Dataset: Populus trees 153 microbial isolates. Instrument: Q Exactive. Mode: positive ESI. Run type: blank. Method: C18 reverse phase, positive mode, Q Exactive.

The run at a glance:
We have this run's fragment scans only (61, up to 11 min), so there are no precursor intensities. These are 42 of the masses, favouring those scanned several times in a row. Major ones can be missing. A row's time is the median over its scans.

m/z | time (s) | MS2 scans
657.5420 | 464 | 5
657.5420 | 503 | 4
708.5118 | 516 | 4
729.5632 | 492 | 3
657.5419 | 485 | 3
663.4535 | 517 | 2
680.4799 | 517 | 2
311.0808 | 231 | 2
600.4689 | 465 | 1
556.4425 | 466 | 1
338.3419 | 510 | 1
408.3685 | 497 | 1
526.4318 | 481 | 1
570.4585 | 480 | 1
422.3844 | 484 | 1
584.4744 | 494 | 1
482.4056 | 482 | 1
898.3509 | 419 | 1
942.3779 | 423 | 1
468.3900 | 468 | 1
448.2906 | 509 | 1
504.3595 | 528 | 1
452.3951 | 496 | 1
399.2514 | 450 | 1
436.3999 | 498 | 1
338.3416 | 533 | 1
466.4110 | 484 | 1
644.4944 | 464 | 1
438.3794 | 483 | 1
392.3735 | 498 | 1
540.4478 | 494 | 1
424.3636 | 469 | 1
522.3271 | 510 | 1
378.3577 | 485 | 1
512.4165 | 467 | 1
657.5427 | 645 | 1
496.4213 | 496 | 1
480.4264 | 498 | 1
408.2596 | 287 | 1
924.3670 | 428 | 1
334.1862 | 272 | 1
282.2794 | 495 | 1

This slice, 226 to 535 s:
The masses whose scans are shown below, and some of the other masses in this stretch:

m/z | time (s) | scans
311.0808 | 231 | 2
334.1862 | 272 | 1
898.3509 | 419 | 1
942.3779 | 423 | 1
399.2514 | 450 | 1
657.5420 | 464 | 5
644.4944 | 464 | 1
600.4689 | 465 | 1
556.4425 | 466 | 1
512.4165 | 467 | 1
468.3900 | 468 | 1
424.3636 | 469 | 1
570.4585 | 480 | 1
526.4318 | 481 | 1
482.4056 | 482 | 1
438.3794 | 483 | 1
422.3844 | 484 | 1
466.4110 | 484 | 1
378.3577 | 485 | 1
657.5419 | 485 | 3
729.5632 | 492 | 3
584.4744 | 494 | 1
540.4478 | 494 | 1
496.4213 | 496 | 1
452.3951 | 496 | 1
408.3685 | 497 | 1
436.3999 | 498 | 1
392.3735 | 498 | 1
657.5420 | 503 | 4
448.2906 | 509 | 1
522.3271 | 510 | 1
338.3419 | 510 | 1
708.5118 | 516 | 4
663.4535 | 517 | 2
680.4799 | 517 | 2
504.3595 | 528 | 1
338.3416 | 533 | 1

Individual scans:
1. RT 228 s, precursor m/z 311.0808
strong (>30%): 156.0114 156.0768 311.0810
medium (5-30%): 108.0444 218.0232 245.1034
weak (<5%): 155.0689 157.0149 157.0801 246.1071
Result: Neutral formula C12H14N4O4S ([M+H]+); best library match Sulfadimethoxine, SMILES COc1cc(NS(=O)(=O)c2ccc(N)cc2)nc(OC)n1. Compound class: Benzene and substituted derivatives.
Peak formulas, by exact mass:
108.0444 C6H6NO+
156.0114 C6H6NO2S+ (piece *S(=O)(=O)c1ccc(N)cc1)
156.0768 C6H10N3O2+ (piece *Nc1cc(OC)nc(OC)n1)
218.0232 C6H8N3O4S+ (piece *S(=O)(=O)Nc1cc(OC)nc(OC)n1)
245.1034 C12H13N4O2+ (H2O2S lost)
311.0810 C12H15N4O4S+ (precursor)

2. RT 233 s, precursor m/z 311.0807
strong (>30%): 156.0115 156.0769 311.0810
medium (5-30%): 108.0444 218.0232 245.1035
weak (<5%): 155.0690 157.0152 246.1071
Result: [M+H]+, C12H14N4O4S, COc1cc(NS(=O)(=O)c2ccc(N)cc2)nc(OC)n1, Sulfadimethoxine [level 2]. Compound class: Benzene and substituted derivatives.
Peak formulas, by exact mass:
108.0444 C6H6NO+
156.0115 C6H6NO2S+ (piece *S(=O)(=O)c1ccc(N)cc1)
156.0769 C6H10N3O2+ (piece *Nc1cc(OC)nc(OC)n1)
218.0232 C6H8N3O4S+ (piece *S(=O)(=O)Nc1cc(OC)nc(OC)n1)
245.1035 C12H13N4O2+ (H2O2S lost)
311.0810 C12H15N4O4S+ (precursor)

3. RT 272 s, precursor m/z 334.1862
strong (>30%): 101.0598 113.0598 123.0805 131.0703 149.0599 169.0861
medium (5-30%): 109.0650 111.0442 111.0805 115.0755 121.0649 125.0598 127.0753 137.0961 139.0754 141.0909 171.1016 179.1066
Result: Likely formula C15H24O7 ([M+NH4]+, ion C15H28NO7+). Confidence 0.87.
Peak formulas, by exact mass:
101.0598 C5H9O2+
109.0650 C7H9O+
111.0442 C6H7O2+
111.0805 C7H11O+
113.0598 C6H9O2+
115.0755 C6H11O2+
121.0649 C8H9O+
123.0805 C8H11O+
125.0598 C7H9O2+
127.0753 C7H11O2+
131.0703 C6H11O3+
137.0961 C9H13O+ (C6H15NO6 lost)
139.0754 C8H11O2+ (C7H17NO5 lost)
141.0909 C8H13O2+ (C7H15NO5 lost)
149.0599 C9H9O2+
169.0861 C9H13O3+ (C6H15NO4 lost)
171.1016 C9H15O3+ (C6H13NO4 lost)
179.1066 C11H15O2+

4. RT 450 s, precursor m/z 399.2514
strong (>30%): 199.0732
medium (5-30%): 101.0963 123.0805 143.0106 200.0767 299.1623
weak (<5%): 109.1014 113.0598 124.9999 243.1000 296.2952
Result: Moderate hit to Tri(butoxyethyl)phosphate, CCCCOCCOP(=O)(OCCOCCCC)OCCOCCCC; C18H39O7P as [M+H]+. The formula is firmer than the structure. Class: Organic phosphoric acids and derivatives.
Peak formulas, by exact mass:
124.9999 C2H6O4P+
143.0106 C2H8O5P+
199.0732 C6H16O5P+
243.1000 C8H20O6P+ (C10H20O lost)
299.1623 C12H28O6P+ (C6H12O lost)

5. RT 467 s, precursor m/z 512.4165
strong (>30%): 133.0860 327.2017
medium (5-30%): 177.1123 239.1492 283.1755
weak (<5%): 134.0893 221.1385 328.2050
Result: Likely formula C26H54O8 ([M+NH4]+, ion C26H58NO8+). Confidence 0.96. Likely class: Organooxygen compounds.
Peak formulas, by exact mass:
133.0860 C6H13O3+
177.1123 C8H17O4+
221.1385 C10H21O5+
239.1492 C10H23O6+
283.1755 C12H27O7+
327.2017 C14H31O8+ (C12H27N lost)
Structure candidates for C26H54O8 [M+NH4]+, most likely first:
Dodecylheptaglycol, CCCCCCCCCCCCOCCOCCOCCOCCOCCOCCOCCO 0.38
CCCCCCCCCCC(C)OCCOCCOCCOCCOCCOCCOCCO (in silico) 0.04
CCCCCCCC(CCCC)OCCOCCOCCOCCOCCOCCOCCO 0.04
something else 0.54

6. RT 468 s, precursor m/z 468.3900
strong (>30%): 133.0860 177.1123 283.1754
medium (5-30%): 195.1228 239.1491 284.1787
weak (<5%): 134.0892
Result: Likely formula C24H50O7 ([M+NH4]+, ion C24H54NO7+). Confidence 0.96. Likely class: Organooxygen compounds.
Peak formulas, by exact mass:
195.1228 C8H19O5+
239.1491 C10H23O6+
283.1754 C12H27O7+ (C12H27N lost)

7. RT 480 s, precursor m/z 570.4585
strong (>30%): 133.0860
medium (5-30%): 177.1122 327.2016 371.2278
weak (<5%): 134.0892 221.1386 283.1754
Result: Likely formula C29H60O9 ([M+NH4]+, ion C29H64NO9+). Confidence 0.92. Likely class: Organooxygen compounds.
Peak formulas, by exact mass:
133.0860 C6H13O3+
177.1122 C8H17O4+
221.1386 C10H21O5+
283.1754 C12H27O7+
327.2016 C14H31O8+
371.2278 C16H35O9+ (C13H29N lost)
Structure candidates for C29H60O9 [M+NH4]+, most likely first:
CCCCCCCCCCCC(C)OCCOCCOCCOCCOCCOCCOCCOCCO 0.27
CCCCCCCCCCCCCOCCOCCOCCOCCOCCOCCOCCOCCO 0.18
something else 0.55

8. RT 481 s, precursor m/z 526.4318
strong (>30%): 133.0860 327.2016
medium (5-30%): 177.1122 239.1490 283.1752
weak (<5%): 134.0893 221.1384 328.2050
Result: Likely formula C27H56O8 ([M+NH4]+, ion C27H60NO8+). Confidence 0.98. Likely class: Organooxygen compounds.
Peak formulas, by exact mass:
239.1490 C10H23O6+
283.1752 C12H27O7+
327.2016 C14H31O8+ (C13H29N lost)
Structure candidates for C27H56O8 [M+NH4]+, most likely first:
CCCCCCCCCCCCCOCCOCCOCCOCCOCCOCCOCCO 0.17
CCCCCCCCCCCC(C)OCCOCCOCCOCCOCCOCCOCCO (in silico) 0.09
something else 0.74

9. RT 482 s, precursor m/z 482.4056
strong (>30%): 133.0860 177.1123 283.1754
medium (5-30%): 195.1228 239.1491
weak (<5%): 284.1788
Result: Likely formula C25H52O7 ([M+NH4]+, ion C25H56NO7+). Confidence 0.90. Likely class: Organooxygen compounds.
Peak formulas, by exact mass:
195.1228 C8H19O5+
239.1491 C10H23O6+
283.1754 C12H27O7+ (C13H29N lost)
Structure candidates for C25H52O7 [M+NH4]+, most likely first:
CCCCCCCCCCCCCOCCOCCOCCOCCOCCOCCO 0.24
CCCCCCCCCCCC(C)OCCOCCOCCOCCOCCOCCO (in silico) 0.08
something else 0.68

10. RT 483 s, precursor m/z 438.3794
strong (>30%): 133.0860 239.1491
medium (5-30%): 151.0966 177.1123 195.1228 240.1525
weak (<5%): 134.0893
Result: Likely formula C23H48O6 ([M+NH4]+, ion C23H52NO6+). Confidence 0.92. Likely class: Organooxygen compounds.
Peak formulas, by exact mass:
151.0966 C6H15O4+
195.1228 C8H19O5+
239.1491 C10H23O6+ (C13H29N lost)
Structure candidates for C23H48O6 [M+NH4]+, most likely first:
2-[2-[2-[2-(2-tridecoxyethoxy)ethoxy]ethoxy]ethoxy]ethanol, CCCCCCCCCCCCCOCCOCCOCCOCCOCCO 0.13
CCCCCCCCCCCC(C)OCCOCCOCCOCCOCCO (in silico) 0.12
something else 0.75

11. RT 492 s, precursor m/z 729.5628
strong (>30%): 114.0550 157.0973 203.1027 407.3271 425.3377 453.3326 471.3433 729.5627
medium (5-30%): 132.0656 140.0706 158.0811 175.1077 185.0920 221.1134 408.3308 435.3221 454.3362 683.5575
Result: Formula only (level 4): C40H76N2O9, [M+H]+.
Peak formulas, by exact mass:
114.0550 C5H8NO2+
132.0656 C5H10NO3+
140.0706 C7H10NO2+
157.0973 C7H13N2O2+
158.0811 C7H12NO3+
175.1077 C7H15N2O3+
185.0920 C8H13N2O3+
203.1027 C8H15N2O4+
221.1134 C8H17N2O5+
407.3271 C24H43N2O3+
425.3377 C24H45N2O4+
453.3326 C25H45N2O5+
471.3433 C25H47N2O6+
683.5575 C39H75N2O7+ (CH2O2 lost)
729.5627 C40H77N2O9+ (precursor)

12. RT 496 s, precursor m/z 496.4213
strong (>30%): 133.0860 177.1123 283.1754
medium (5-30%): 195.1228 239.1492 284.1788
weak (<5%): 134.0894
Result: Likely formula C26H54O7 ([M+NH4]+, ion C26H58NO7+). Confidence 0.95. Likely class: Organooxygen compounds.
Peak formulas, by exact mass:
195.1228 C8H19O5+
239.1492 C10H23O6+
283.1754 C12H27O7+
Structure candidates for C26H54O7 [M+NH4]+, most likely first:
3,6,9,12,15,18-Hexaoxadotriacontan-1-ol, CCCCCCCCCCCCCCOCCOCCOCCOCCOCCOCCO 0.43
CCCCCCCCCCCCC(C)OCCOCCOCCOCCOCCOCCO (in silico) 0.07
something else 0.50

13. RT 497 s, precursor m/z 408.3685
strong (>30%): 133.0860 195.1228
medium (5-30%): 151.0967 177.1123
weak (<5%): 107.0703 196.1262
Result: Likely formula C22H46O5 ([M+NH4]+, ion C22H50NO5+). Confidence 0.91. Likely class: Organooxygen compounds.
Peak formulas, by exact mass:
107.0703 C4H11O3+
151.0967 C6H15O4+
195.1228 C8H19O5+
Structure candidates for C22H46O5 [M+NH4]+, most likely first:
2-[2-[2-(2-tetradecoxyethoxy)ethoxy]ethoxy]ethanol, CCCCCCCCCCCCCCOCCOCCOCCOCCO 0.47
CCCCCCCCCCC(C)CCOCCOCCOCCOCCO (in silico) 0.03
something else 0.50

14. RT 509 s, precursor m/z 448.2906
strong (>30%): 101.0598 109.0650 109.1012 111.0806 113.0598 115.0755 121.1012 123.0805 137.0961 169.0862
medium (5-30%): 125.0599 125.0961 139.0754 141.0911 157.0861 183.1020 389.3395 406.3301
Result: Likely formula C22H38O8 ([M+NH4]+, ion C22H42NO8+). Confidence 0.96.
Peak formulas, by exact mass:
101.0598 C5H9O2+
109.0650 C7H9O+
109.1012 C8H13+
111.0806 C7H11O+
113.0598 C6H9O2+
115.0755 C6H11O2+
121.1012 C9H13+
123.0805 C8H11O+
125.0599 C7H9O2+
125.0961 C8H13O+
137.0961 C9H13O+
139.0754 C8H11O2+
141.0911 C8H13O2+
157.0861 C8H13O3+
169.0862 C9H13O3+
183.1020 C10H15O3+

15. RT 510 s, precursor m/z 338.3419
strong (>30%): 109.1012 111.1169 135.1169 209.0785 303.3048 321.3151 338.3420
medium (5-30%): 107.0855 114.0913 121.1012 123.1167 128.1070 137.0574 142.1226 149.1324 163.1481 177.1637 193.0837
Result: Tentative: FA 22:1 amide (C22H43NO, [M+H]+). The chain is known only by its carbons and double bonds. Class: fatty acid amide.
Peak formulas, by exact mass:
107.0855 C8H11+
109.1012 C8H13+
111.1169 C8H15+
114.0913 C6H12NO+
121.1012 C9H13+
123.1167 C9H15+
128.1070 C7H14NO+
135.1169 C10H15+
142.1226 C8H16NO+ (C14H28 lost)
149.1324 C11H17+
163.1481 C12H19+
177.1637 C13H21+
303.3048 C22H39+ (H2O + NH3 lost)
321.3151 C22H41O+ (NH3 lost)
338.3420 C22H44NO+ (precursor)

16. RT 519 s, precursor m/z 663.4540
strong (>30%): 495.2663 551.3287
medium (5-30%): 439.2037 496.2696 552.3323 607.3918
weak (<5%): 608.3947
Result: Tris(2,4-di-tert-butylphenyl)phosphate, C42H63O4P, [M+H]+, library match (level 2). SMILES CC(C)(C)c1ccc(OP(=O)(Oc2ccc(C(C)(C)C)cc2C(C)(C)C)Oc2ccc(C(C)(C)C)cc2C(C)(C)C)c(C(C)(C)C)c1. Compound class: Organic phosphoric acids and derivatives.
Peak formulas, by exact mass:
439.2037 C26H32O4P+
495.2663 C30H40O4P+ (C12H24 lost)
551.3287 C34H48O4P+ (C8H16 lost)
607.3918 C38H56O4P+ (C4H8 lost)

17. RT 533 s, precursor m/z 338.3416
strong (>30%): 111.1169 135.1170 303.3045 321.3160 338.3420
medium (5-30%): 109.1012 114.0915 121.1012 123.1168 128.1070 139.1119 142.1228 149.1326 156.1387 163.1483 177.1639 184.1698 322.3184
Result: Lipid FA 22:1 amide (C22H43NO, [M+H]+), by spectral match. (fatty acid amide).
Peak formulas, by exact mass:
109.1012 C8H13+
111.1169 C8H15+
114.0915 C6H12NO+
121.1012 C9H13+
123.1168 C9H15+
128.1070 C7H14NO+
135.1170 C10H15+
139.1119 C9H15O+ (C13H29N lost)
142.1228 C8H16NO+ (C14H28 lost)
149.1326 C11H17+
156.1387 C9H18NO+ (C13H26 lost)
163.1483 C12H19+
177.1639 C13H21+
184.1698 C11H22NO+ (C11H22 lost)
303.3045 C22H39+ (H2O + NH3 lost)
321.3160 C22H41O+ (NH3 lost)
338.3420 C22H44NO+ (precursor)

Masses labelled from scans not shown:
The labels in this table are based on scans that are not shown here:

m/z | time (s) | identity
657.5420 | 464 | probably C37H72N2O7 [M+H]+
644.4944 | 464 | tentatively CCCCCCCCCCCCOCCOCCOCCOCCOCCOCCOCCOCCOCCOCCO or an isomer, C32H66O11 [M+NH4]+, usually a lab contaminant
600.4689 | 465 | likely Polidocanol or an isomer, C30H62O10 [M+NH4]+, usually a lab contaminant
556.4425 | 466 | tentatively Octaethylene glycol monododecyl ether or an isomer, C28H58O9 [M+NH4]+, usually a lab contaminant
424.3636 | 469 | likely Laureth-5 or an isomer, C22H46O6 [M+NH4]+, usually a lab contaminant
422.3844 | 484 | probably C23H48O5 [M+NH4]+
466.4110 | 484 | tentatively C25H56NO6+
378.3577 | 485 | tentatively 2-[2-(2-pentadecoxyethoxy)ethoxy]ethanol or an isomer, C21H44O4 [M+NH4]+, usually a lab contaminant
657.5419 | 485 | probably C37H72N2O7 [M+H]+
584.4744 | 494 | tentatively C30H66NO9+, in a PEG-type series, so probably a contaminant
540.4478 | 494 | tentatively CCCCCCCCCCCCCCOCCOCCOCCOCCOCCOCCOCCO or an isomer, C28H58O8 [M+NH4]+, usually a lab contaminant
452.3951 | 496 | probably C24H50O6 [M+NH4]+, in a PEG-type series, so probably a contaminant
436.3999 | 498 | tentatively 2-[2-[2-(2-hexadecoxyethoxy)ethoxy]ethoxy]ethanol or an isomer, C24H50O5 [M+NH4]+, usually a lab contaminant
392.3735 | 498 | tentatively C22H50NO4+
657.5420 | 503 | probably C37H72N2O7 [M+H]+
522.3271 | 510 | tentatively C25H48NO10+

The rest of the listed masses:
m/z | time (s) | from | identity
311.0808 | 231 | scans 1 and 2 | putatively Sulfadimethoxine, C12H14N4O4S [M+H]+, often an added standard
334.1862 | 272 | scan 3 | probably C15H24O7 [M+NH4]+
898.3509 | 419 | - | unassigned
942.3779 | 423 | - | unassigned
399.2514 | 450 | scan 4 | tentatively Tri(butoxyethyl)phosphate or an isomer, C18H39O7P [M+H]+, usually a lab contaminant
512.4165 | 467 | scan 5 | probably C26H54O8 [M+NH4]+, in a PEG-type series, so probably a contaminant
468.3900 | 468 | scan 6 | probably C24H50O7 [M+NH4]+, in a PEG-type series, so probably a contaminant
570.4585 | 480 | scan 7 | probably C29H60O9 [M+NH4]+
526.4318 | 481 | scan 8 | probably C27H56O8 [M+NH4]+
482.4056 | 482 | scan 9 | probably C25H52O7 [M+NH4]+
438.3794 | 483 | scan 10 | probably C23H48O6 [M+NH4]+
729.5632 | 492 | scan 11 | probably C40H76N2O9 [M+H]+
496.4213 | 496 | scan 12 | probably C26H54O7 [M+NH4]+, in a PEG-type series, so probably a contaminant
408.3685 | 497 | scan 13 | probably C22H46O5 [M+NH4]+, in a PEG-type series, so probably a contaminant
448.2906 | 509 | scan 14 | probably C22H38O8 [M+NH4]+
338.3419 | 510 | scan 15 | tentatively FA 22:1 amide or an isomer, C22H43NO [M+H]+, usually a lab contaminant
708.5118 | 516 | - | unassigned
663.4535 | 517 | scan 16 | putatively Tris(2,4-di-tert-butylphenyl)phosphate, C42H63O4P [M+H]+, usually a lab contaminant
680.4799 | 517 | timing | probably [M+NH4]+ of the molecule that gives 663.4535 (putatively Tris(2,4-di-tert-butylphenyl)phosphate), usually a lab contaminant
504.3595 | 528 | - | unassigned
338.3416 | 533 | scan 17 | putatively FA 22:1 amide, C22H43NO [M+H]+, usually a lab contaminant

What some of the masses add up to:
- At 517 s, 2 masses probably come from one molecule, putatively Tris(2,4-di-tert-butylphenyl)phosphate (C42H63O4P), usually a lab contaminant: 663.4535 [M+H]+ and 680.4799 [M+NH4]+.